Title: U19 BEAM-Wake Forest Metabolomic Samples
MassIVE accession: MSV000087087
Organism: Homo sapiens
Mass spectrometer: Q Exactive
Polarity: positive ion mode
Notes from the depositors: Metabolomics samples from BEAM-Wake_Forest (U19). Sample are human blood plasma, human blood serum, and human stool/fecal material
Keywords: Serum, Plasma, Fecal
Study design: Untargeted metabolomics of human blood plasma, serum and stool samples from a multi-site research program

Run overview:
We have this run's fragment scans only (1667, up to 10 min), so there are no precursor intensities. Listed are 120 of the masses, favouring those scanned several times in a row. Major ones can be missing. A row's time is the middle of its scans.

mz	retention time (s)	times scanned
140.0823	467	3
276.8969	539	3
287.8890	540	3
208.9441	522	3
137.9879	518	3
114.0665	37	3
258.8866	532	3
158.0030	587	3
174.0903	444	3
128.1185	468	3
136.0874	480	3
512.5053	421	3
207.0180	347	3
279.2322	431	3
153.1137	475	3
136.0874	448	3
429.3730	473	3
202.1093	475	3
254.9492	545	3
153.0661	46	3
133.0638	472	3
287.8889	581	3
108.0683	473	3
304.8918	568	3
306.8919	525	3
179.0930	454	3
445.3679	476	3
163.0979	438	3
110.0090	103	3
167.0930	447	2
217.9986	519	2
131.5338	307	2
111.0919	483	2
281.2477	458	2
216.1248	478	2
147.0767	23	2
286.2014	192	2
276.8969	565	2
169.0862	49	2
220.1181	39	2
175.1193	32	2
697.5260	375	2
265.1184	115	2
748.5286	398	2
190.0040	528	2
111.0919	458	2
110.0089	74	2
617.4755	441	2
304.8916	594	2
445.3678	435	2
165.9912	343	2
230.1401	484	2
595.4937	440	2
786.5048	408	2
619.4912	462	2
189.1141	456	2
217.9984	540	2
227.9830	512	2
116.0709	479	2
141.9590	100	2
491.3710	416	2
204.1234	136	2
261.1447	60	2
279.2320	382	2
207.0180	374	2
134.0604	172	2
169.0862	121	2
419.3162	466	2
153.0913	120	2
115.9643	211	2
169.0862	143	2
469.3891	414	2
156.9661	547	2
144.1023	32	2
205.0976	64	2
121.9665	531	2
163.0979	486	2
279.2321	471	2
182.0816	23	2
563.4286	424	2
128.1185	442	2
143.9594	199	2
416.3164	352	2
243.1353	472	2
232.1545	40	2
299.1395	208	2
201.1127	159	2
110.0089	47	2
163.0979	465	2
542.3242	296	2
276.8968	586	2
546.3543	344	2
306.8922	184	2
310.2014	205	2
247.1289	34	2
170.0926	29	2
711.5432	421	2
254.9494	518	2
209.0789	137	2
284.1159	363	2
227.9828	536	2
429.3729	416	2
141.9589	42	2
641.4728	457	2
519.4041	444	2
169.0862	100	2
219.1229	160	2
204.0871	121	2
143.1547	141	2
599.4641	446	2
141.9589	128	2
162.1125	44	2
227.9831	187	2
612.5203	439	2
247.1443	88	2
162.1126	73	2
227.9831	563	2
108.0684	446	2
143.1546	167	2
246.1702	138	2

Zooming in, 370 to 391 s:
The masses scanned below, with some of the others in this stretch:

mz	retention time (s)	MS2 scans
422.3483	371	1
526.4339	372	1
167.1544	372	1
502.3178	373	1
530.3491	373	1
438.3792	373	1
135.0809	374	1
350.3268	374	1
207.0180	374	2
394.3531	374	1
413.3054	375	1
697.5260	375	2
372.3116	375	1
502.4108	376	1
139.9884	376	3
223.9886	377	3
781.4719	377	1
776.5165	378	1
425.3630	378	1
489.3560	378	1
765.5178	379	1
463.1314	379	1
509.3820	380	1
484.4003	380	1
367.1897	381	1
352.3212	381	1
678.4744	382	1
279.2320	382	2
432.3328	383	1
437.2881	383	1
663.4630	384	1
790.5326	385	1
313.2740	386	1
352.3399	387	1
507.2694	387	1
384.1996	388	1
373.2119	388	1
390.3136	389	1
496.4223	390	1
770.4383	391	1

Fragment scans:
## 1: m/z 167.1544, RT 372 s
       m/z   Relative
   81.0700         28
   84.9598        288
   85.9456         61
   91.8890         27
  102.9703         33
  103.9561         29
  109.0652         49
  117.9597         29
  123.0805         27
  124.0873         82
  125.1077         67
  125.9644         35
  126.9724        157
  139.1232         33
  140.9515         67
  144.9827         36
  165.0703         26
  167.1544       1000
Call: Ion formula probably C10H19N2+. The call may need more than this one scan.

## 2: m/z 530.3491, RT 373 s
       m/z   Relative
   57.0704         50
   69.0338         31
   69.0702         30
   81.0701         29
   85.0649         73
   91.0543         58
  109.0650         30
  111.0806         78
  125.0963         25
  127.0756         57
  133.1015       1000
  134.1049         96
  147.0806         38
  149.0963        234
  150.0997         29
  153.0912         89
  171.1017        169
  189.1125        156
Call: C31H48NO6+; most likely C31H44O6 as [M+NH4]+. No structure assigned.
Assigned peaks: 189.1125 C9H17O4+; 171.1017 C9H15O3+; 153.0912 C9H13O2+; 149.0963 C10H13O+; 133.1015 C10H13+; 127.0756 C7H11O2+; 111.0806 C7H11O+; 91.0543 C7H7+; 85.0649 C5H9O+; 57.0704 C4H9+

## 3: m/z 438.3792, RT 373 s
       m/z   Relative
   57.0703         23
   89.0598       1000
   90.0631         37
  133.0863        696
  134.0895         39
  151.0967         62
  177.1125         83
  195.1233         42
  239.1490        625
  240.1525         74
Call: C23H52NO6+; most likely C23H48O6 as [M+NH4]+. No structure assigned.
Assigned peaks: 239.1490 C10H23O6+; 195.1233 C8H19O5+; 151.0967 C6H15O4+
Structure candidates for C23H48O6 [M+NH4]+, most likely first: 2-[2-[2-[2-(2-tridecoxyethoxy)ethoxy]ethoxy]ethoxy]ethanol, CCCCCCCCCCCCCOCCOCCOCCOCCOCCO: 0.20; CCCCCCCCCCCC(C)OCCOCCOCCOCCOCCO (in silico): 0.11; not listed: 0.69

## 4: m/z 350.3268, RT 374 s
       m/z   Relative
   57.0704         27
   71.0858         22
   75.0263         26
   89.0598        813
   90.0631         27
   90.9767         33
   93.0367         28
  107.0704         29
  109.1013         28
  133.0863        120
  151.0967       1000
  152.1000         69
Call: [M+NH4]+ of C19H40O4; a weak lead is 2-[2-(2-tridecoxyethoxy)ethoxy]ethanol, CCCCCCCCCCCCCOCCOCCOCCO or something close to it.
Assigned peaks: 151.0967 C6H15O4+

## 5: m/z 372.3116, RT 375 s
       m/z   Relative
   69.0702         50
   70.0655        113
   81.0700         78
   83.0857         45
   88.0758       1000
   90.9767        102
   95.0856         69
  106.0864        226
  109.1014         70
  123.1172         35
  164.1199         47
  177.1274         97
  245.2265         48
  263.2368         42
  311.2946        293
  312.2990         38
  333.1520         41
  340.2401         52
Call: Candidate ion formulas, none certain: C21H42NO4+, score 0.69. Assuming C21H42NO4+: fragments: 311.2946 C20H39O2+, 263.2368 C18H31O+, 245.2265 C18H29+, 177.1274 C12H17O+, 109.1014 C8H13+, 106.0864 C4H12NO2+, 95.0856 C7H11+, 88.0758 C4H10NO+, 83.0857 C6H11+, 81.0700 C6H9+, 70.0655 C4H8N+, 69.0702 C5H9+. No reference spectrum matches.

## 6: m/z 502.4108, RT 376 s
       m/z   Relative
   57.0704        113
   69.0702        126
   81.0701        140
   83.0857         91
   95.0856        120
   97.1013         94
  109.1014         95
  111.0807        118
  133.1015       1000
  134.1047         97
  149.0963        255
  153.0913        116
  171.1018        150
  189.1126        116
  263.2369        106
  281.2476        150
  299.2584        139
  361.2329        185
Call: Ion formula probably C28H56NO6+.
Assigned peaks: 299.2584 C18H35O3+; 281.2476 C18H33O2+; 263.2369 C18H31O+; 189.1126 C9H17O4+; 171.1018 C9H15O3+; 153.0913 C9H13O2+; 149.0963 C10H13O+; 133.1015 C10H13+; 111.0807 C7H11O+; 109.1014 C8H13+; 97.1013 C7H13+; 95.0856 C7H11+; 83.0857 C6H11+; 81.0701 C6H9+; 69.0702 C5H9+; 57.0704 C4H9+

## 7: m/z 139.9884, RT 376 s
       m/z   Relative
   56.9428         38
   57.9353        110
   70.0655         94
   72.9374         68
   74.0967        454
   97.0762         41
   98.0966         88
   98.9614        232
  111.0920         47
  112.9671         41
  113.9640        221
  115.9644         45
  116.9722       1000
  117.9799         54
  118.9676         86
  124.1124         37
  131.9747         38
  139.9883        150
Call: Reads as inorganic or metal-containing ion.

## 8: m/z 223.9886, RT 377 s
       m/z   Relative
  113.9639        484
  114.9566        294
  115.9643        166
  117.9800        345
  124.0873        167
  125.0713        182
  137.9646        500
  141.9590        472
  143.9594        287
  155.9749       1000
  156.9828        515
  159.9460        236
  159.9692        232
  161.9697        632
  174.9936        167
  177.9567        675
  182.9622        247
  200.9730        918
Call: Reads as inorganic or metal-containing ion.

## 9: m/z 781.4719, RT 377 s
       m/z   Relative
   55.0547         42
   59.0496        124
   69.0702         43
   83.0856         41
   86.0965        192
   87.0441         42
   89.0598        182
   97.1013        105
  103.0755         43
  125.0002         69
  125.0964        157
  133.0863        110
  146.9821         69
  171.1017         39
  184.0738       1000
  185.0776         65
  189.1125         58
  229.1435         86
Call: Fragments with one fitting formula: 133.0863 C6H13O3+, 125.0964 C8H13O+, 97.1013 C7H13+, 89.0598 C4H9O2+, 86.0965 C5H12N+, 59.0496 C3H7O+. Often a marker: 89.0598 (polyethylene glycol unit); isomers are possible. Formula: undetermined. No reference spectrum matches.

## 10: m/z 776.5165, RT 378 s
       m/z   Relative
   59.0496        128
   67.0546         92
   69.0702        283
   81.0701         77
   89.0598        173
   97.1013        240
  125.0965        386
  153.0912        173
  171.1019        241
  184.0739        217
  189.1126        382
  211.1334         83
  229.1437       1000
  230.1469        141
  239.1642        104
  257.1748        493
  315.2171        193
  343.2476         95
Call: C40H74NO13+; most likely C40H70O13 as [M+NH4]+. No structure assigned.
Assigned peaks: 343.2476 C19H35O5+; 315.2171 C17H31O5+; 257.1748 C14H25O4+; 239.1642 C14H23O3+; 229.1437 C12H21O4+; 211.1334 C12H19O3+; 189.1126 C9H17O4+; 171.1019 C9H15O3+; 153.0912 C9H13O2+; 125.0965 C8H13O+; 97.1013 C7H13+; 89.0598 C4H9O2+; 81.0701 C6H9+; 69.0702 C5H9+; 67.0546 C5H7+; 59.0496 C3H7O+

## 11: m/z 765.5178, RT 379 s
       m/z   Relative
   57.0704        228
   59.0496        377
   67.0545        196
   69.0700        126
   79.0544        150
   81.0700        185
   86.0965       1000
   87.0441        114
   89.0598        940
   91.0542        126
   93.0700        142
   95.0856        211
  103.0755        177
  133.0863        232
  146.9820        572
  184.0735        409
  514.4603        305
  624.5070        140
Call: Fragments with one fitting formula: 133.0863 C6H13O3+, 103.0755 C5H11O2+, 95.0856 C7H11+, 93.0700 C7H9+, 91.0542 C7H7+, 89.0598 C4H9O2+, 87.0441 C4H7O2+, 86.0965 C5H12N+, 81.0700 C6H9+, 79.0544 C6H7+, 69.0700 C5H9+, 67.0545 C5H7+, 59.0496 C3H7O+, 57.0704 C4H9+. Often a marker: 133.0863 (polyethylene glycol unit), 89.0598 (polyethylene glycol unit); isomers are possible. Formula: undetermined. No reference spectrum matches.

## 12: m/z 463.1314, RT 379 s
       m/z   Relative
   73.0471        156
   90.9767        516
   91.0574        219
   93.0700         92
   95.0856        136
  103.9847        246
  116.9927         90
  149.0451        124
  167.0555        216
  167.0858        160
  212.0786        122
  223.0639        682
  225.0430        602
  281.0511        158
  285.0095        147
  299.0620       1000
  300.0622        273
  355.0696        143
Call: Fragments with one fitting formula: 149.0451 C5H9O5+, 95.0856 C7H11+, 93.0700 C7H9+. Formula: undetermined. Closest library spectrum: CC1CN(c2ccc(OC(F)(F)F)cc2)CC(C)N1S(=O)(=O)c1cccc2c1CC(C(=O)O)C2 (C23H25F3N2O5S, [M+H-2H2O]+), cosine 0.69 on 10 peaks; too weak to name it.

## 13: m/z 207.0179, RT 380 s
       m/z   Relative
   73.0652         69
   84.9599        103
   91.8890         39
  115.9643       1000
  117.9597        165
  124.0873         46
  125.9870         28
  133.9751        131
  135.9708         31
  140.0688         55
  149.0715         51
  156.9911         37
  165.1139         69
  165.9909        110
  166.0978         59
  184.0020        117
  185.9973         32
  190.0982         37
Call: Reads as inorganic or metal-containing ion.

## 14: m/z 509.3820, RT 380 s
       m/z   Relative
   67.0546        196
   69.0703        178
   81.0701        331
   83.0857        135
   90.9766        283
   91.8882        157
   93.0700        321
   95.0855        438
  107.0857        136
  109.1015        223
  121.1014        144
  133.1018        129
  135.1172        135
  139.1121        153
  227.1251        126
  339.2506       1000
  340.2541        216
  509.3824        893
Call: C28H54NaO6+; most likely C28H54O6 as [M+Na]+. No structure assigned. This ion alone may not settle the call.
Assigned peaks: 509.3824 C28H54NaO6+ precursor; 339.2506 C18H36NaO4+; 227.1251 C10H20NaO4+; 139.1121 C9H15O+; 135.1172 C10H15+; 133.1018 C10H13+; 121.1014 C9H13+; 109.1015 C8H13+; 107.0857 C8H11+; 95.0855 C7H11+; 93.0700 C7H9+; 83.0857 C6H11+; 81.0701 C6H9+; 69.0703 C5H9+; 67.0546 C5H7+

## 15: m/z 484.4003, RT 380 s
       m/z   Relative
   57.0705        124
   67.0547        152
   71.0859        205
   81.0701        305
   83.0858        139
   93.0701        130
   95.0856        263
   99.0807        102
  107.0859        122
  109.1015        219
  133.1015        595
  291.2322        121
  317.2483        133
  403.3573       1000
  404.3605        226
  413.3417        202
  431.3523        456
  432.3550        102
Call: C28H54NO5+; most likely C28H50O5 as [M+NH4]+. No structure assigned.
Assigned peaks: 431.3523 C28H47O3+ (loss of 2 H2O + NH3); 413.3417 C28H45O2+; 403.3573 C27H47O2+; 133.1015 C10H13+; 109.1015 C8H13+; 107.0859 C8H11+; 99.0807 C6H11O+; 95.0856 C7H11+; 93.0701 C7H9+; 83.0858 C6H11+; 81.0701 C6H9+; 71.0859 C5H11+; 67.0547 C5H7+; 57.0705 C4H9+

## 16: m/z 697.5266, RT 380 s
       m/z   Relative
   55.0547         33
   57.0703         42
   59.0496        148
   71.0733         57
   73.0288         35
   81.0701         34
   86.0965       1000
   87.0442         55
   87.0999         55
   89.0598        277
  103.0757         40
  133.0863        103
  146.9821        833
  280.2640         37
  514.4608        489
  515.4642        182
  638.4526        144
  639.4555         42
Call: C37H75N2NaO6P+; most likely C37H75N2O6P as [M+Na]+. No structure assigned. This scan alone may not settle the call.
Assigned peaks: 638.4526 C34H66NNaO6P+ (loss of C3H9N); 514.4608 C32H61NNaO2+; 146.9821 C2H5NaO4P+; 87.0442 C4H7O2+; 86.0965 C5H12N+; 59.0496 C3H7O+; 57.0703 C4H9+

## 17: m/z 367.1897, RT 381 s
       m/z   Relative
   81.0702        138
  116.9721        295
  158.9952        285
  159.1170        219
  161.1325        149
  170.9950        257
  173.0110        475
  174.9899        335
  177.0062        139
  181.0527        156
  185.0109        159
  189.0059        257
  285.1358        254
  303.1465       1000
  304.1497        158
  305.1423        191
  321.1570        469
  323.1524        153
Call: Fragments with one fitting formula: 161.1325 C12H17+, 159.1170 C12H15+, 81.0702 C6H9+. Formula: undetermined. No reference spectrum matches.

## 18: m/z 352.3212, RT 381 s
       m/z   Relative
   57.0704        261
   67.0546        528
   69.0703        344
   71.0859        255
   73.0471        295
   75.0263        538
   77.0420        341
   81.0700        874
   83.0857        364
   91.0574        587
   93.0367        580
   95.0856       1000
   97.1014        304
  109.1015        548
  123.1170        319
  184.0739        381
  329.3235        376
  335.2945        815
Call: Neutral losses: NH3 to 335.2945. Candidate ion formulas, none certain: C22H42NO2+, score 0.74. Top candidate: [M+H]+ of C22H41NO2. Assuming C22H42NO2+: fragment formulas: 335.2945 C22H39O2+, 123.1170 C9H15+, 109.1015 C8H13+, 97.1014 C7H13+, 95.0856 C7H11+, 83.0857 C6H11+, 81.0700 C6H9+, 71.0859 C5H11+, 69.0703 C5H9+, 67.0546 C5H7+, 57.0704 C4H9+. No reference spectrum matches.

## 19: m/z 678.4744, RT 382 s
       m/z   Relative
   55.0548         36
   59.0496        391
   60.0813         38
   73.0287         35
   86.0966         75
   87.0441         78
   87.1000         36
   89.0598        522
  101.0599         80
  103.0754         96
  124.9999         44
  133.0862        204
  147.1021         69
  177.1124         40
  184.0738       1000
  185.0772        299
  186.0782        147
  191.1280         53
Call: Fragments with one fitting formula: 147.1021 C7H15O3+, 133.0862 C6H13O3+, 103.0754 C5H11O2+, 101.0599 C5H9O2+, 89.0598 C4H9O2+, 87.0441 C4H7O2+, 86.0966 C5H12N+, 59.0496 C3H7O+. Often a marker: 133.0862 (polyethylene glycol unit), 89.0598 (polyethylene glycol unit); isomers are possible. Formula: undetermined. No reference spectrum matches.

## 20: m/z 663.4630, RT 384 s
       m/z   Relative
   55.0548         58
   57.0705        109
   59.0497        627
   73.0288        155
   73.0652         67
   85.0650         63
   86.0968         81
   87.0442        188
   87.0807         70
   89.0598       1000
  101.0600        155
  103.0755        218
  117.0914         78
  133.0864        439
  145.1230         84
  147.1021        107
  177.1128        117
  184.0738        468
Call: Fragments with one fitting formula: 147.1021 C7H15O3+, 145.1230 C8H17O2+, 133.0864 C6H13O3+, 117.0914 C6H13O2+, 103.0755 C5H11O2+, 101.0600 C5H9O2+, 89.0598 C4H9O2+, 87.0807 C5H11O+, 87.0442 C4H7O2+, 86.0968 C5H12N+, 85.0650 C5H9O+, 73.0652 C4H9O+, 73.0288 C3H5O2+, 59.0497 C3H7O+, 55.0548 C4H7+. Often a marker: 133.0864 (polyethylene glycol unit), 89.0598 (polyethylene glycol unit); isomers are possible. Formula: undetermined. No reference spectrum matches.

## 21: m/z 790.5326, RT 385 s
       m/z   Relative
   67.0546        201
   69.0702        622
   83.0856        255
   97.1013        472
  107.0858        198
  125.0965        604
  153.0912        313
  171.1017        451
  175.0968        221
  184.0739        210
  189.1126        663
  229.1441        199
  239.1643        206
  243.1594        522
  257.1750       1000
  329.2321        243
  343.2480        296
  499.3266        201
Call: C41H76NO13+; most likely C41H72O13 as [M+NH4]+. No structure assigned.
Assigned peaks: 499.3266 C27H47O8+; 343.2480 C19H35O5+; 329.2321 C18H33O5+; 257.1750 C14H25O4+; 243.1594 C13H23O4+; 239.1643 C14H23O3+; 229.1441 C12H21O4+; 189.1126 C9H17O4+; 175.0968 C8H15O4+; 171.1017 C9H15O3+; 153.0912 C9H13O2+; 125.0965 C8H13O+; 107.0858 C8H11+; 97.1013 C7H13+; 83.0856 C6H11+; 69.0702 C5H9+; 67.0546 C5H7+

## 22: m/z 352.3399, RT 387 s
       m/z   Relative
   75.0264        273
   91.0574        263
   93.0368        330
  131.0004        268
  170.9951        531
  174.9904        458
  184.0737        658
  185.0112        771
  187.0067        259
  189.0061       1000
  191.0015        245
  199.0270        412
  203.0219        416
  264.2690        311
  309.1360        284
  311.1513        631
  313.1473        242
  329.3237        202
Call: Formula: undetermined. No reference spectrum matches.

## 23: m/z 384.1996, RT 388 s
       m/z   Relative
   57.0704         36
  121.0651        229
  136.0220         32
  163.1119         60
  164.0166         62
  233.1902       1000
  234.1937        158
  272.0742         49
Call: Ion formula probably C23H30NO2S+.
Assigned peaks: 272.0742 C15H14NO2S+; 233.1902 C16H25O+; 164.0166 C8H6NOS+; 163.1119 C11H15O+; 121.0651 C8H9O+

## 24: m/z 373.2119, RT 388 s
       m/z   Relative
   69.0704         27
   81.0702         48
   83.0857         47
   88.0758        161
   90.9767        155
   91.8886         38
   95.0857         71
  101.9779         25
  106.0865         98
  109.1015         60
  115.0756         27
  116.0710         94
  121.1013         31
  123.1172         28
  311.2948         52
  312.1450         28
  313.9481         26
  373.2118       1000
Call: Fragments with one fitting formula: 123.1172 C9H15+, 121.1013 C9H13+, 116.0710 C5H10NO2+, 115.0756 C6H11O2+, 109.1015 C8H13+, 106.0865 C4H12NO2+, 95.0857 C7H11+, 88.0758 C4H10NO+, 83.0857 C6H11+, 81.0702 C6H9+, 69.0704 C5H9+. Formula: undetermined. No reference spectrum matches.

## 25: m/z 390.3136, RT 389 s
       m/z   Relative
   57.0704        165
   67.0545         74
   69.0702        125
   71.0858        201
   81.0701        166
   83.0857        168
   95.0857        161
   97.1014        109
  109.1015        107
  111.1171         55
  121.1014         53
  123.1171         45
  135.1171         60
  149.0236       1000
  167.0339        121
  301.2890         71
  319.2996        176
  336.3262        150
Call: Fragments with one fitting formula: 135.1171 C10H15+, 121.1014 C9H13+, 111.1171 C8H15+, 109.1015 C8H13+, 97.1014 C7H13+, 95.0857 C7H11+, 83.0857 C6H11+, 81.0701 C6H9+, 71.0858 C5H11+, 69.0702 C5H9+, 67.0545 C5H7+, 57.0704 C4H9+. Candidate ion formulas, none certain: C21H45NO3P+, score 0.40. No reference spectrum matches.

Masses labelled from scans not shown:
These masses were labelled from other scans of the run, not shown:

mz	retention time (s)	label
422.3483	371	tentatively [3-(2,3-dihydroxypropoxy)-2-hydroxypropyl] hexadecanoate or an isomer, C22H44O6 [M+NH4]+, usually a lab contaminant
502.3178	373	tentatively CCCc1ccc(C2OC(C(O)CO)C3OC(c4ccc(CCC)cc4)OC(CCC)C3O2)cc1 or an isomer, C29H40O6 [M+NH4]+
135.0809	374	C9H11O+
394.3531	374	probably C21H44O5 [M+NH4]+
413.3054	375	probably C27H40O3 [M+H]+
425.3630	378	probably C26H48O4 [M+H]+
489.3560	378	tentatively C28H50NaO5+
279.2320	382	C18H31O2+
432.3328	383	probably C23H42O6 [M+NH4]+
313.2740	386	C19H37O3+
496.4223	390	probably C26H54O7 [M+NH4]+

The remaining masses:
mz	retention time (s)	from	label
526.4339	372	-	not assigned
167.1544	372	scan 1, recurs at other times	tentatively C10H19N2+ (perhaps background, or a peak's tail)
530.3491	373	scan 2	probably C31H44O6 [M+NH4]+
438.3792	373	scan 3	probably C23H48O6 [M+NH4]+
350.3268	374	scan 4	tentatively 2-[2-(2-tridecoxyethoxy)ethoxy]ethanol or an isomer, C19H40O4 [M+NH4]+, usually a lab contaminant
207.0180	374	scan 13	probably an inorganic or metal-containing ion
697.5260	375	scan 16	probably C37H75N2O6P [M+Na]+
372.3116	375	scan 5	not assigned
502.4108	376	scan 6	tentatively C28H56NO6+
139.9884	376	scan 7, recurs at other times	probably an inorganic or metal-containing ion (perhaps background, or a peak's tail)
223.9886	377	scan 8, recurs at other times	probably an inorganic or metal-containing ion (perhaps background, or a peak's tail)
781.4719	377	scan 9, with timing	probably [M+Na]+ of the molecule that gives 776.5165 (C40H70O13)
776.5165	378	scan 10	probably C40H70O13 [M+NH4]+
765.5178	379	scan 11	not assigned
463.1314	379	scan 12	not assigned
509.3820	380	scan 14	probably C28H54O6 [M+Na]+
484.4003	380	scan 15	probably C28H50O5 [M+NH4]+
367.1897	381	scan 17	not assigned
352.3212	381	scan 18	not assigned
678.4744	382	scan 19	not assigned
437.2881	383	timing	probably [M+Na]+ of the molecule that gives 432.3328 (C23H42O6)
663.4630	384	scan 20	not assigned
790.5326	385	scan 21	probably C41H72O13 [M+NH4]+
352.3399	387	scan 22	not assigned
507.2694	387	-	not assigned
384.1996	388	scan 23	tentatively C23H30NO2S+
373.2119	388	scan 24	not assigned
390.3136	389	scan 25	not assigned
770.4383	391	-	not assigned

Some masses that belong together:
- At 378 s, 2 masses probably come from one molecule, C40H70O13: 776.5165 [M+NH4]+ and 781.4719 [M+Na]+.
- At 383 s, 2 masses probably come from one molecule, C23H42O6: 432.3328 [M+NH4]+ and 437.2881 [M+Na]+.